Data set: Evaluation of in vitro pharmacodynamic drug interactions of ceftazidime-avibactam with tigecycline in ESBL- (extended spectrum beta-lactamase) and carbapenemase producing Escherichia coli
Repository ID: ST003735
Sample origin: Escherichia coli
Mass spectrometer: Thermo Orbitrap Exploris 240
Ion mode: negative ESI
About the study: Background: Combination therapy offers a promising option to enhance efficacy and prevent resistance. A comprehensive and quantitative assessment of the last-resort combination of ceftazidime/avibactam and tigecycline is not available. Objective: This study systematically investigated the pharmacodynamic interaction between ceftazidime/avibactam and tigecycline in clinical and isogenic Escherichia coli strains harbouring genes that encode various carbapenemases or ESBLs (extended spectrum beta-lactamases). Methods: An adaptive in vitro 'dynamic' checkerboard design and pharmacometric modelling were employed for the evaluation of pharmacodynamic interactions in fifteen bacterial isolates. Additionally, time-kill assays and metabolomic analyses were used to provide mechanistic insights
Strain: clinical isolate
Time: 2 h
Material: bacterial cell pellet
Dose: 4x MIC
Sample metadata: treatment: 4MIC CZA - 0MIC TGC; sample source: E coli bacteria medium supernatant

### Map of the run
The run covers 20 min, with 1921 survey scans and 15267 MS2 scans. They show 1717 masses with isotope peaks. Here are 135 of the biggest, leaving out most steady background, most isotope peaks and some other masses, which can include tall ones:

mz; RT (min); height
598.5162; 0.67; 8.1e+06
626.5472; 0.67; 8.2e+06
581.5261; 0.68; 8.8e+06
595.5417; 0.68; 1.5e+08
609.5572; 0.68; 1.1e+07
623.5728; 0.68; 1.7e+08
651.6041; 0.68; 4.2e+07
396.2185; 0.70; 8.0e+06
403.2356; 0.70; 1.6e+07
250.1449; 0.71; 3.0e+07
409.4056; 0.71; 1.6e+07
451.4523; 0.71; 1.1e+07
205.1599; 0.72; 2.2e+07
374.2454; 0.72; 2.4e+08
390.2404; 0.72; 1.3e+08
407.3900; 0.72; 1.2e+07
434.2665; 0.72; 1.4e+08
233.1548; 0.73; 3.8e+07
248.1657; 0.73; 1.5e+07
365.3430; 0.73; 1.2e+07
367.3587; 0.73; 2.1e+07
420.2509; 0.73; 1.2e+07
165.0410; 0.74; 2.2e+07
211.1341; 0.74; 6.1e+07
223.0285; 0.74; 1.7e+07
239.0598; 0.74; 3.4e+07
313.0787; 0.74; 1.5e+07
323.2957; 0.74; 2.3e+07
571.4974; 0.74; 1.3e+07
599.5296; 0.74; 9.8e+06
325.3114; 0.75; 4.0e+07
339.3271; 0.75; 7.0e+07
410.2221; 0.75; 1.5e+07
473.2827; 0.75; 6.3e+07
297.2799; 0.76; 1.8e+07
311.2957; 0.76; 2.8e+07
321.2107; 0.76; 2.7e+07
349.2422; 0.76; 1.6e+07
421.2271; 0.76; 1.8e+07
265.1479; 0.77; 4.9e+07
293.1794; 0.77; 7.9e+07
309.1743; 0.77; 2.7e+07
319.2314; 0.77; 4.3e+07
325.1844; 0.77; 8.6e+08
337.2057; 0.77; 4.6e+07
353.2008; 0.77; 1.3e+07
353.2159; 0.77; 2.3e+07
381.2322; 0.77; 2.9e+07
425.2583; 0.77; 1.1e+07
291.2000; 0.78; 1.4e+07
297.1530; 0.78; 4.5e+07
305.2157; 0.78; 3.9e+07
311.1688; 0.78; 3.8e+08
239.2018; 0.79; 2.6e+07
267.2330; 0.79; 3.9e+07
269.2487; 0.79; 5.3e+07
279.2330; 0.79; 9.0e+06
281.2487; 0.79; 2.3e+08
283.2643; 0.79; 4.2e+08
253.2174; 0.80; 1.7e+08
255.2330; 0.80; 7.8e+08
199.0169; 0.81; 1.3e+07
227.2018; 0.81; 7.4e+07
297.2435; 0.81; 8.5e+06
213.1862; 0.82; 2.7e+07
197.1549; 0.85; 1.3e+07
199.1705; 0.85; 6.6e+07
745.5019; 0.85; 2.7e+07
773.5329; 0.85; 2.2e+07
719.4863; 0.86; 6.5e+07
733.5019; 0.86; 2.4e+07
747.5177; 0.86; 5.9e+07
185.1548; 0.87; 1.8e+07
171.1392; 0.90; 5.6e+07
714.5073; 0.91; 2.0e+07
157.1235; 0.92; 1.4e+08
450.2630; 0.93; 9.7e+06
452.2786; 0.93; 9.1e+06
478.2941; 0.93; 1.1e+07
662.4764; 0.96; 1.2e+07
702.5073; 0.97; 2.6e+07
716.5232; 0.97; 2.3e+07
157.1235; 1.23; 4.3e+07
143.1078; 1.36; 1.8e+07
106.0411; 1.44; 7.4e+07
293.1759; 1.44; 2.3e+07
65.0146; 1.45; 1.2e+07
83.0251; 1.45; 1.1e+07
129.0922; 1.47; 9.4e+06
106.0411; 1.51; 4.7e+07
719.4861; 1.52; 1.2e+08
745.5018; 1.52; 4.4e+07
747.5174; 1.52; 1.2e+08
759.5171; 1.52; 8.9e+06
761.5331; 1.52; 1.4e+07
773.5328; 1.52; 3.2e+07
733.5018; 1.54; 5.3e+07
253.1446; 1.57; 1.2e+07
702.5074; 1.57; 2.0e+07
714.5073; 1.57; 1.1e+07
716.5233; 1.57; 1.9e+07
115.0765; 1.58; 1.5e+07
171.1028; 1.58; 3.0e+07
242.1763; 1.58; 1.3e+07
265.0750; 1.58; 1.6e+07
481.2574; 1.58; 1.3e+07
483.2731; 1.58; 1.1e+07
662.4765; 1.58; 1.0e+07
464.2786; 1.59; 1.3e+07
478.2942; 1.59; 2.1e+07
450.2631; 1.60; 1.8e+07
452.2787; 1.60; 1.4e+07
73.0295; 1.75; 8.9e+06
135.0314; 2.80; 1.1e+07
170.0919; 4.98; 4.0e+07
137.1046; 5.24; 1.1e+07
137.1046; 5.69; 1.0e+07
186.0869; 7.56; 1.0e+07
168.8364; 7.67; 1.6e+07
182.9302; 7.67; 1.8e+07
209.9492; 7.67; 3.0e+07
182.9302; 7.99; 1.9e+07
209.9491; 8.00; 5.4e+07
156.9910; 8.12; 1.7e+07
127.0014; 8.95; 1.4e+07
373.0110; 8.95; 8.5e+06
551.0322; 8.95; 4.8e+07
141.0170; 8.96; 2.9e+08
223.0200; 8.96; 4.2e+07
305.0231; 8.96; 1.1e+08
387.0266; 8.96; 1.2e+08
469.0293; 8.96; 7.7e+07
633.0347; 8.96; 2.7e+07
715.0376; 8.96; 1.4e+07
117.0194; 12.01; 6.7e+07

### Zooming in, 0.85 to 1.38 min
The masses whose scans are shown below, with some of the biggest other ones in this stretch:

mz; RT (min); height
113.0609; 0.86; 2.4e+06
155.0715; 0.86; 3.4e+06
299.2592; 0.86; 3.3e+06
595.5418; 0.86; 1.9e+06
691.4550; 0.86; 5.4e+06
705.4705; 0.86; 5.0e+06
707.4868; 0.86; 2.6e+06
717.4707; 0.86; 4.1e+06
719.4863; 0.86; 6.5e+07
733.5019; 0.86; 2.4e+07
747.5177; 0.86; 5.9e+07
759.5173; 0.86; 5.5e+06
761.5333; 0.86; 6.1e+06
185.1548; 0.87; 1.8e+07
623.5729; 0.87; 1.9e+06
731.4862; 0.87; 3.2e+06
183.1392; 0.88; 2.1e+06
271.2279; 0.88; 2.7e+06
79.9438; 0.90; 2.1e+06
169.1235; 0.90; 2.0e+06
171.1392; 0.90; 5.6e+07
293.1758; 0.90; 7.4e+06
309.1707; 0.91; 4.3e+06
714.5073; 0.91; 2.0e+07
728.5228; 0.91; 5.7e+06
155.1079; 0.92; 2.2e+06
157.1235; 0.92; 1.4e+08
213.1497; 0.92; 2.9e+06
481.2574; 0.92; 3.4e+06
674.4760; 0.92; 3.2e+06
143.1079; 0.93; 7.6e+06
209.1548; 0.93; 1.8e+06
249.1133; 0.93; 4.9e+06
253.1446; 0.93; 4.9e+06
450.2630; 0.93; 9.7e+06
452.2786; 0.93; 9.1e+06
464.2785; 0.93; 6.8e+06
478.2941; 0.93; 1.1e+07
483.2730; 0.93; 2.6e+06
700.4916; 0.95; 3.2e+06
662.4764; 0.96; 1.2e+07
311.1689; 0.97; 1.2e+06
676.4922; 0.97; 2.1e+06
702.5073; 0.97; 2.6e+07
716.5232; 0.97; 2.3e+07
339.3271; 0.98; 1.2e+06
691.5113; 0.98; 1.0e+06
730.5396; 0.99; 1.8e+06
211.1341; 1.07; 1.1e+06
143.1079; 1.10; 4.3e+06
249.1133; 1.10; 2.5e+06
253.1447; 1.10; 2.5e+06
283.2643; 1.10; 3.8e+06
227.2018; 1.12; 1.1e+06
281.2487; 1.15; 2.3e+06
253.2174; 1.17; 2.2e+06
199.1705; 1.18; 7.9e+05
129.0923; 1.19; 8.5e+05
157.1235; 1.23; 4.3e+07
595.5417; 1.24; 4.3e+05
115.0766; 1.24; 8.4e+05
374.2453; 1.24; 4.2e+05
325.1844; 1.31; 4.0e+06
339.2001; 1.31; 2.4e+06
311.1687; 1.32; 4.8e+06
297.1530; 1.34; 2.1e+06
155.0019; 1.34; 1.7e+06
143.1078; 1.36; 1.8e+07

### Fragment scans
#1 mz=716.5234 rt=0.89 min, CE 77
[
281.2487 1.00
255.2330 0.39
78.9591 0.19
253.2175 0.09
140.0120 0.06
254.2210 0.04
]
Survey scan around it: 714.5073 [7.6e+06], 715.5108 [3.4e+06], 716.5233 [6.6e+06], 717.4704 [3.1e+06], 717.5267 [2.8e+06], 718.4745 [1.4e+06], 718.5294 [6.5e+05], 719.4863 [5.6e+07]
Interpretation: PE 16:0_18:1, C39H76NO8P, [M-H]-; phosphatidylethanolamine by its class-specific fragments.
Peak assignments: 78.9591 O3P-; 140.0120 C2H7NO4P-; 253.2175 C16H29O2-; 255.2330 C16H31O2-; 281.2487 C18H33O2-

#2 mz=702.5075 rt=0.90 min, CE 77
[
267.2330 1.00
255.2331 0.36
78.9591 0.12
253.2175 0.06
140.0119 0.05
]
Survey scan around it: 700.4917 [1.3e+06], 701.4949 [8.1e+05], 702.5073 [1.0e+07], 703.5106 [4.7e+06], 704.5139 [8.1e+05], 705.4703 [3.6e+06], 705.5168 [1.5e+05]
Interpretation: Level 3: PE 16:0_17:1 | C38H74NO8P | [M-H]-.
Peak assignments: 78.9591 O3P-; 140.0119 C2H7NO4P-; 253.2175 C16H29O2-; 255.2331 C16H31O2-; 267.2330 C17H31O2-

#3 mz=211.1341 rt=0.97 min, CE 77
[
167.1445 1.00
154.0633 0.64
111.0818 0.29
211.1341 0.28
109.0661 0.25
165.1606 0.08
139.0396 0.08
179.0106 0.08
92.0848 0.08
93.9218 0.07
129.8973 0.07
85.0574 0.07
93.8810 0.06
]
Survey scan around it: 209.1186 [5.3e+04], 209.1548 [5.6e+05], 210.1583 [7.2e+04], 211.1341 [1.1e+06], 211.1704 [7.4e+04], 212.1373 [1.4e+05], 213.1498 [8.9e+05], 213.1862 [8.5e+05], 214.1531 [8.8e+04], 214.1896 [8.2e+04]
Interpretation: C12H19O3-; most likely C12H20O3 as [M-H]-. No structure assigned. Estimated probability 0.98.
Ranked candidates for C12H20O3 [M-H]-: 2-tert-butyl-5,5-dimethyl-4-oxohex-2-enoic acid, CC(C)(C)C(=O)C=C(C(=O)O)C(C)(C)C 0.06; 3,3-bis(2-methylpropyl)oxolane-2,5-dione, CC(C)CC1(CC(C)C)CC(=O)OC1=O 0.06; 3,5-ditert-butyl-5-hydroxyfuran-2-one, CC(C)(C)C1=CC(O)(C(C)(C)C)OC1=O 0.06; 3,4-ditert-butyloxolane-2,5-dione, CC(C)(C)C1C(=O)OC(=O)C1C(C)(C)C 0.03; not listed 0.79
Peak assignments: 109.0661 C7H9O-; 111.0818 C7H11O-; 139.0396 C7H7O3- (loss of C5H12); 154.0633 C8H10O3-•; 167.1445 C11H19O- (loss of CO2); 211.1341 C12H19O3- (precursor)

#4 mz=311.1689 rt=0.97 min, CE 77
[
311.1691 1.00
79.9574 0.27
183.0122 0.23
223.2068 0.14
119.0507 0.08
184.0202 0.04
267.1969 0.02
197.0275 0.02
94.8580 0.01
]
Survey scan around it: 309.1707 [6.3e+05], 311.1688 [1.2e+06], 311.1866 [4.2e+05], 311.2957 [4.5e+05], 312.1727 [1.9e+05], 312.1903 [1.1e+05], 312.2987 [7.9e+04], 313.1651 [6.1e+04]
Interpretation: C17H27O3S-; most likely C17H28O3S as [M-H]-. No structure assigned. Estimated probability 0.99.
Ranked candidates for C17H28O3S [M-H]-: 4-undecan-3-ylbenzenesulfonic acid, CCCCCCCCC(CC)c1ccc(S(=O)(=O)O)cc1 0.08; 4-undecan-2-ylbenzenesulfonic acid, CCCCCCCCCC(C)c1ccc(S(=O)(=O)O)cc1 0.08; not listed 0.84
Peak assignments: 119.0507 C8H7O-; 183.0122 C8H7O3S-; 184.0202 C8H8O3S-•; 197.0275 C9H9O3S-; 223.2068 C15H27O- (loss of C2O2S); 267.1969 C16H27O3- (loss of CS); 311.1691 C17H27O3S- (precursor)

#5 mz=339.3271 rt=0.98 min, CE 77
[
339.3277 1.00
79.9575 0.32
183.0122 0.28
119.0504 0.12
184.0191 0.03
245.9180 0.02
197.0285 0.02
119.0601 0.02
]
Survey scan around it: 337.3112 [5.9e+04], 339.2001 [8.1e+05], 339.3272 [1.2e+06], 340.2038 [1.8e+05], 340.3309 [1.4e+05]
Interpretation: Best ion formula, uncertain: C22H43O2-.

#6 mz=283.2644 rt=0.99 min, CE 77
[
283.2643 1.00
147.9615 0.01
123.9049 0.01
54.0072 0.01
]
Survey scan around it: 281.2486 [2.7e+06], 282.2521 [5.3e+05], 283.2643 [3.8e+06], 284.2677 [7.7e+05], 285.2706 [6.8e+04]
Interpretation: The ion is C18H35O2-.

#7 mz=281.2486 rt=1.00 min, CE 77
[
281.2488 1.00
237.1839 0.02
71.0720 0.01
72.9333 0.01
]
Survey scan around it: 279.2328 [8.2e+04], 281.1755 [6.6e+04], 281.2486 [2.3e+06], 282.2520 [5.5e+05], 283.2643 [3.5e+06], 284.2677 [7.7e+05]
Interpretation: Best ion formula, uncertain: C18H33O2-. Possibly formed in the source.

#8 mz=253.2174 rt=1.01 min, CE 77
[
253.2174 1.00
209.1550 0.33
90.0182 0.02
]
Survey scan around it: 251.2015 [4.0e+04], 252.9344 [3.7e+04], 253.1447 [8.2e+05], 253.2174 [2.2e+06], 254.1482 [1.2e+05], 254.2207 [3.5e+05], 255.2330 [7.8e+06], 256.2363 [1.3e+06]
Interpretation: C16H29O2-; most likely C16H30O2 as [M-H]-. No structure assigned. This scan alone may not settle the call. Estimated probability 0.73.
Peak assignments: 209.1550 C13H21O2- (loss of C3H8); 253.2174 C16H29O2- (precursor)

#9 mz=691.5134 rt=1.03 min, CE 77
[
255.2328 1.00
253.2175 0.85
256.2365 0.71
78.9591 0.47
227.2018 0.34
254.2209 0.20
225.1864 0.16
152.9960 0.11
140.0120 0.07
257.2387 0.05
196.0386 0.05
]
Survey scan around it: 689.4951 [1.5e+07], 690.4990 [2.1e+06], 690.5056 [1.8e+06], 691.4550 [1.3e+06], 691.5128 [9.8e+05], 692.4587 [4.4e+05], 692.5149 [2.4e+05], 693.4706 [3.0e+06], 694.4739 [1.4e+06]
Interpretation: Likely the lipid PE 32:0 (C37H74NO8P, [M-H]-). The selected precursor is its M+1 isotope peak. Estimated probability 0.74. The spectrum may be mixed.

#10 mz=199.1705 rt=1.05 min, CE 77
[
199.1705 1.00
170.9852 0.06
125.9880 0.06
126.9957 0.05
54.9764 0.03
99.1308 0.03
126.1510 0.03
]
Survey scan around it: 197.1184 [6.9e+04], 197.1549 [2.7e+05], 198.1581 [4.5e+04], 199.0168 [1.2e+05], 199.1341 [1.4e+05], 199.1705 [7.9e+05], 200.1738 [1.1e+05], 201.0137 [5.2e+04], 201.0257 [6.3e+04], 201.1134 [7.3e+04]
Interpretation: The ion is C12H23O2-.

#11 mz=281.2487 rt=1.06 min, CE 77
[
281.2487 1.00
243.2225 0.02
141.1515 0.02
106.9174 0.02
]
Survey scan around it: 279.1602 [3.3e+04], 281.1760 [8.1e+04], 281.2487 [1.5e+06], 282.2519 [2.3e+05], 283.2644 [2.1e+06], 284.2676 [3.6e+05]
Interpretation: The ion is C18H33O2-. Possibly formed in the source.

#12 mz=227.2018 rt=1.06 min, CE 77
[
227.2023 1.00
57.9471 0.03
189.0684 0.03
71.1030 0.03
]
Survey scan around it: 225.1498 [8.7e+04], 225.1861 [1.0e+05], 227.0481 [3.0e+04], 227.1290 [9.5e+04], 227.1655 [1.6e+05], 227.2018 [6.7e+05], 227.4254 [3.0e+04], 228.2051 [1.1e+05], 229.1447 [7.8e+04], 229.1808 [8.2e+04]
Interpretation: The ion is C14H27O2-. Possibly formed in the source.

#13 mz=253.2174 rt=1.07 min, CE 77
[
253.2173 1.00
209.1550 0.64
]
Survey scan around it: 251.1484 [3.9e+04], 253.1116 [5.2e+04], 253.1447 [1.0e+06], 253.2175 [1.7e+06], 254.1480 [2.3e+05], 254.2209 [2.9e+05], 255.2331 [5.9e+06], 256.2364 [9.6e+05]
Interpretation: C16H29O2-; most likely C16H30O2 as [M-H]-. No structure assigned. This scan alone may not settle the call. Estimated probability 0.73.
Peak assignments: 209.1550 C13H21O2- (loss of C3H8); 253.2173 C16H29O2- (precursor)

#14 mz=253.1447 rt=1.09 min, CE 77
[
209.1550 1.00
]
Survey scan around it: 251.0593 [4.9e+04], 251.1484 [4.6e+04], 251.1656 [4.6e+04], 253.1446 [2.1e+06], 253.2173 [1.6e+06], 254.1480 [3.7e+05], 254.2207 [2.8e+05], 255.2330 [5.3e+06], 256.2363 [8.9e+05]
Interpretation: C14H21O4-; most likely C14H22O4 as [M-H]-. No structure assigned. Estimated probability 0.84.
Ranked candidates for C14H22O4 [M-H]-: C=C1C(=O)OC(CCCCCCCC)C1C(=O)O 0.37; 4-methyl-2-octyl-5-oxo-2H-furan-3-carboxylic acid, CCCCCCCCC1OC(=O)C(C)=C1C(=O)O 0.04; not listed 0.59
Peak assignments: 209.1550 C13H21O2- (loss of CO2)

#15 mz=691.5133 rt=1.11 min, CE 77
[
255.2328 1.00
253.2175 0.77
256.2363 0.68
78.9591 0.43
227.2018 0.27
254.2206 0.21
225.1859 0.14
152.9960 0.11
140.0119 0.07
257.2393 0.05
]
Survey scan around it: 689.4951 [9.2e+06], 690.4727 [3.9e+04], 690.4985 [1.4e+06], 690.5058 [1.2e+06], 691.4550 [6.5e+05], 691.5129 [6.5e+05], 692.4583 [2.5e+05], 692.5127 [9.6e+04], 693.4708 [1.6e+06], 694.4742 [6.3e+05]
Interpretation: Likely the lipid PE 32:0 (C37H74NO8P, [M-H]-). The selected precursor is its M+1 isotope peak. Estimated probability 0.77. The spectrum may be mixed.

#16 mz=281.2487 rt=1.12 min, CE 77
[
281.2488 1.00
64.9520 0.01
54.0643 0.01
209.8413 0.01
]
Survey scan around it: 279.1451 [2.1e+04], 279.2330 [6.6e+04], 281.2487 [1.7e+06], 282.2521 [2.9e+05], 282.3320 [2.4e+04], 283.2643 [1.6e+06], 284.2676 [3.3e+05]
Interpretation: The ion is C18H33O2-. Possibly formed in the source.

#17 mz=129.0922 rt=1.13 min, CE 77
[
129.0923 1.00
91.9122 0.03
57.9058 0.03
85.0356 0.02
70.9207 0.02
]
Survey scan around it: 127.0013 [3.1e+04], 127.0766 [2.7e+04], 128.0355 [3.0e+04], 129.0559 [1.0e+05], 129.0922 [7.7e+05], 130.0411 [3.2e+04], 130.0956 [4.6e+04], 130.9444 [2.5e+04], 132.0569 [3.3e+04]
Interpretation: The ion is C7H13O2-.

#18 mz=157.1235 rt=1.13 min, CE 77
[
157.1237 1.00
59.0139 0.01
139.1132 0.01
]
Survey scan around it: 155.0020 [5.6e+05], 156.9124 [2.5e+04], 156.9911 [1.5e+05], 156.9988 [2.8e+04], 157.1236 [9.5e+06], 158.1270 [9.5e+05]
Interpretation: C9H17O2-; most likely C9H18O2 as [M-H]-. No structure assigned. This scan alone may not settle the call. Estimated probability 0.78.
Ranked candidates for C9H18O2 [M-H]-: Heptyl acetate, CCCCCCCOC(C)=O 0.26; not listed 0.74
Peak assignments: 59.0139 C2H3O2- (loss of C7H14); 139.1132 C9H15O- (loss of H2O); 157.1237 C9H17O2- (precursor)

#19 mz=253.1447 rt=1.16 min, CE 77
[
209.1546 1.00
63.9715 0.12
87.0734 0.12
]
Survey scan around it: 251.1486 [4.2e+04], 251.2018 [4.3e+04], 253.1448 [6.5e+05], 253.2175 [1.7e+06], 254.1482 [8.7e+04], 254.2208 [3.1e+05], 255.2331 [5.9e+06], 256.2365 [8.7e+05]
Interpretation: C14H21O4-; most likely C14H22O4 as [M-H]-. No structure assigned. Estimated probability 0.83. The spectrum may be mixed.
Ranked candidates for C14H22O4 [M-H]-: C=C1C(=O)OC(CCCCCCCC)C1C(=O)O 0.37; 4-methyl-2-octyl-5-oxo-2H-furan-3-carboxylic acid, CCCCCCCCC1OC(=O)C(C)=C1C(=O)O 0.04; not listed 0.59
Peak assignments: 209.1546 C13H21O2- (loss of CO2)

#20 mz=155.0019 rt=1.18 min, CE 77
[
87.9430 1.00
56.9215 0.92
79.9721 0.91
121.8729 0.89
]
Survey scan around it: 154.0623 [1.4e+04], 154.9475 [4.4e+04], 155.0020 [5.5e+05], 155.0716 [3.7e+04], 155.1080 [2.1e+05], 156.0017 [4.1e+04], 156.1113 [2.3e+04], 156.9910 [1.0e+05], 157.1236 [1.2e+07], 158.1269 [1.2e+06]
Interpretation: Reads as inorganic or metal-containing ion. Estimated probability 0.65.

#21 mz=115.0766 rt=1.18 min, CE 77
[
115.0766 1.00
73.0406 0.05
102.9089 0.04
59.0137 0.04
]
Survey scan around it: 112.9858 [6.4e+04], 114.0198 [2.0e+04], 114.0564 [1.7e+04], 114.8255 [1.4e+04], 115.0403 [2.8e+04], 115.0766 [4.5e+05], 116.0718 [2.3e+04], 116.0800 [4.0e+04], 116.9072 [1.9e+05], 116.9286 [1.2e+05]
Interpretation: C6H11O2-; most likely C6H12O2 as [M-H]-. No structure assigned.

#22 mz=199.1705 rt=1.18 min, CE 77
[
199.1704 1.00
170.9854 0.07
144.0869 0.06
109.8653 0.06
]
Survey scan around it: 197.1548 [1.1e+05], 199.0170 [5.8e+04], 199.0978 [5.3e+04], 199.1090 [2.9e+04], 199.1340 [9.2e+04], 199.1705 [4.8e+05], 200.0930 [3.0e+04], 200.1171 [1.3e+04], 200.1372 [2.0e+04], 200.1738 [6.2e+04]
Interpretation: The ion is C12H23O2-.

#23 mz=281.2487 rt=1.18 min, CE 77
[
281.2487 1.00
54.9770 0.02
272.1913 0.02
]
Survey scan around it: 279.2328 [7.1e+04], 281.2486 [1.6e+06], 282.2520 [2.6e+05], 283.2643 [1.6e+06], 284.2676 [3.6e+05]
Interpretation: Best ion formula, uncertain: C18H33O2-. This scan alone may not settle the call.

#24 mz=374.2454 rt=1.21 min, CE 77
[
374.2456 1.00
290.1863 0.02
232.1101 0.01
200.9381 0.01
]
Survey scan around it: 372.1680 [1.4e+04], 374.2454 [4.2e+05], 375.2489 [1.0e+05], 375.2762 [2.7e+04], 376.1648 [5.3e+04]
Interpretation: Best ion formula, uncertain: C21H32N3O3-. Estimated probability 0.55.
Ranked candidates for C21H33N3O3 [M-H]-: CC(C)(C)C(=O)Nc1cc(NC(=O)C(C)(C)C)cc(NC(=O)C(C)(C)C)c1 0.28; N-tert-butyl-3,5-bis(3-methylbutanoylamino)benzamide, CC(C)CC(=O)Nc1cc(NC(=O)CC(C)C)cc(C(=O)NC(C)(C)C)c1 0.05; CC(C)CC(=O)Nc1cc(NC(=O)C(C)(C)C)cc(NC(=O)C(C)(C)C)c1 0.04; not listed 0.63
Peak assignments: 232.1101 C12H14N3O2-; 290.1863 C16H24N3O2- (loss of C5H8O); 374.2456 C21H32N3O3- (precursor)

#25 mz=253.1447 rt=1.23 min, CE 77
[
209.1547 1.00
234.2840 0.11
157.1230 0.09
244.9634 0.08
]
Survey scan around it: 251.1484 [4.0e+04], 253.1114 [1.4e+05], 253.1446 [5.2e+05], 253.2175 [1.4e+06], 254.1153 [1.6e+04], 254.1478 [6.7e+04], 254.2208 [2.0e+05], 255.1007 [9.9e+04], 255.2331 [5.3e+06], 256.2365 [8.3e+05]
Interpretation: C14H21O4-; most likely C14H22O4 as [M-H]-. No structure assigned. Estimated probability 0.83. The spectrum may be mixed.
Ranked candidates for C14H22O4 [M-H]-: C=C1C(=O)OC(CCCCCCCC)C1C(=O)O 0.37; 4-methyl-2-octyl-5-oxo-2H-furan-3-carboxylic acid, CCCCCCCCC1OC(=O)C(C)=C1C(=O)O 0.03; not listed 0.60
Peak assignments: 157.1230 C9H17O2- (loss of C5H4O2); 209.1547 C13H21O2- (loss of CO2)

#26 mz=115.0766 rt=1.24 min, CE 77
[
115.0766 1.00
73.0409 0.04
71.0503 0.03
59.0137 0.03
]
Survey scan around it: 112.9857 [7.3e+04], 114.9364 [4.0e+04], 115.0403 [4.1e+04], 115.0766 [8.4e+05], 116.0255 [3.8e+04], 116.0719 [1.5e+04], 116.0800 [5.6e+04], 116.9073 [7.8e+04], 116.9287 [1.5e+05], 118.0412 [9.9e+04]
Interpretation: C6H11O2-; most likely C6H12O2 as [M-H]-. No structure assigned. Estimated probability 1.00.
Ranked candidates for C6H12O2 [M-H]-: hexanoate, CCCCCC(=O)O 0.22; 2-ethylbutyric acid, CCC(CC)C(=O)O 0.11; 4-Methylvaleric acid, CC(C)CCC(=O)O 0.10; Cyclohexane-1,2-diol, OC1CCCCC1O 0.05; Methyl pentanoate, CCCCC(=O)OC 0.04; not listed 0.48
Peak assignments: 59.0137 C2H3O2- (loss of C4H8); 71.0503 C4H7O- (loss of C2H4O); 115.0766 C6H11O2- (precursor)

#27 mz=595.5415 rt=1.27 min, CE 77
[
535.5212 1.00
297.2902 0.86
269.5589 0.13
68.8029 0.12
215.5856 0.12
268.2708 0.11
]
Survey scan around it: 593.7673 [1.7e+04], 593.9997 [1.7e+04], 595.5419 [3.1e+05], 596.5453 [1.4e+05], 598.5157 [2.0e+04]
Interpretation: C36H71N2O4-; most likely C34H68N2O2 as [M+CH3COO]-. No structure assigned. Estimated probability 0.98.
Ranked candidates for C34H68N2O2 [M+CH3COO]-: N-[2-(hexadecanoylamino)ethyl]hexadecanamide, CCCCCCCCCCCCCCCC(=O)NCCNC(=O)CCCCCCCCCCCCCCC 0.50; N-[4-(tetradecanoylamino)butyl]hexadecanamide, CCCCCCCCCCCCCCCC(=O)NCCCCNC(=O)CCCCCCCCCCCCC 0.05; not listed 0.45
Peak assignments: 297.2902 C18H37N2O-; 535.5212 C34H67N2O2- (loss of C2H4O2)

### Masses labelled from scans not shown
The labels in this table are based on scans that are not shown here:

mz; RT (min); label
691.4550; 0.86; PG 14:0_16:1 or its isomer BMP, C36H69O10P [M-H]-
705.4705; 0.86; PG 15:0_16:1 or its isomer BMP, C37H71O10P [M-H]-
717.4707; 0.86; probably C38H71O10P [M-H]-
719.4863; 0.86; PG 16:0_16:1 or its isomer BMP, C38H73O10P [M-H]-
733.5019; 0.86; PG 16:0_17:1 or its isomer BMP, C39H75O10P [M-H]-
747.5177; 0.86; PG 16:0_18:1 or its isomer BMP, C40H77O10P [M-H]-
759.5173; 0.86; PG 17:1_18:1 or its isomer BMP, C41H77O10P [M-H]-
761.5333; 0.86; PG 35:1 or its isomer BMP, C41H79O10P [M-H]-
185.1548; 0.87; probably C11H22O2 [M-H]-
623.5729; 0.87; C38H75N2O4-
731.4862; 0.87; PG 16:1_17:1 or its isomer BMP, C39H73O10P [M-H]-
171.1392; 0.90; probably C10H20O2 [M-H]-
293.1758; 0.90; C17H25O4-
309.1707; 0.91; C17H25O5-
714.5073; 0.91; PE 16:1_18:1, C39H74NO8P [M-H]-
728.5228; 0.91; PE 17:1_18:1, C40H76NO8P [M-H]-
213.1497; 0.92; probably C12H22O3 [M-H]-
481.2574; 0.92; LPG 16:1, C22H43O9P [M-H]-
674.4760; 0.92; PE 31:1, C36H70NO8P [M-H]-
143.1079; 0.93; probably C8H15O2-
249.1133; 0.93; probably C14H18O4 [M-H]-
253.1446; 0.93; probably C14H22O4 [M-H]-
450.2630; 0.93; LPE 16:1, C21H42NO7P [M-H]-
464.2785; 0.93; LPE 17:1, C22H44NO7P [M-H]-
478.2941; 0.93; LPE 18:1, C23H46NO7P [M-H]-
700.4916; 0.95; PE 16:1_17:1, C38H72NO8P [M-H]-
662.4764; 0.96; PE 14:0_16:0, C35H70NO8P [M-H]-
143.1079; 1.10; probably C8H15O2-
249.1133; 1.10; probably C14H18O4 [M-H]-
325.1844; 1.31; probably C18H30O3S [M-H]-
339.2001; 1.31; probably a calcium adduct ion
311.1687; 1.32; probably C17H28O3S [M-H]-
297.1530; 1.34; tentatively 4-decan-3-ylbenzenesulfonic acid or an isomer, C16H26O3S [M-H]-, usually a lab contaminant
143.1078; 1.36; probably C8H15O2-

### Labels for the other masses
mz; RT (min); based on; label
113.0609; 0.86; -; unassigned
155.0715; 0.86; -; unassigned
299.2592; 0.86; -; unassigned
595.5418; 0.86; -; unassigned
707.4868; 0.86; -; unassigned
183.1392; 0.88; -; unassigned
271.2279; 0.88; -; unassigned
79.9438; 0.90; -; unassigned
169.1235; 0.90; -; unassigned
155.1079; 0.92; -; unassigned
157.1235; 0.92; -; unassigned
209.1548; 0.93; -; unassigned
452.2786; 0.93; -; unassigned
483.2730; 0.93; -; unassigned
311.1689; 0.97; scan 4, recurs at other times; probably C17H28O3S [M-H]- (perhaps background, or a peak's tail)
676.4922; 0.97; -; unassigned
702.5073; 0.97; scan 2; PE 16:0_17:1, C38H74NO8P [M-H]-
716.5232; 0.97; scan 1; PE 16:0_18:1, C39H76NO8P [M-H]-
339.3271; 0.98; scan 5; tentatively C22H43O2-
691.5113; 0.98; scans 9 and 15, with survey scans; probably an isotope peak of 688.4917
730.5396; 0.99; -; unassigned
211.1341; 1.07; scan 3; probably C12H20O3 [M-H]-
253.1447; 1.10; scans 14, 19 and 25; probably C14H22O4 [M-H]-
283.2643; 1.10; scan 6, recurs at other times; probably C18H35O2- (perhaps background, or a peak's tail)
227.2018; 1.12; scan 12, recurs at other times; probably C14H27O2- (perhaps background, or a peak's tail)
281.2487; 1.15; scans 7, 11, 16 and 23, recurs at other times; tentatively C18H33O2- (perhaps background, or a peak's tail)
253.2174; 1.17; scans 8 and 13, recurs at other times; probably C16H30O2 [M-H]- (perhaps background, or a peak's tail)
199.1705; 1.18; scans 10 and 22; probably C12H23O2-
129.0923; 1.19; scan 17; probably C7H13O2-
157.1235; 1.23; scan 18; probably C9H18O2 [M-H]-
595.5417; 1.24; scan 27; probably C34H68N2O2 [M+CH3COO]-
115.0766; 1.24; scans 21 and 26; probably C6H12O2 [M-H]-
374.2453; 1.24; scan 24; tentatively C21H32N3O3-
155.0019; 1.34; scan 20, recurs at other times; probably an inorganic or metal-containing ion (perhaps background, or a peak's tail)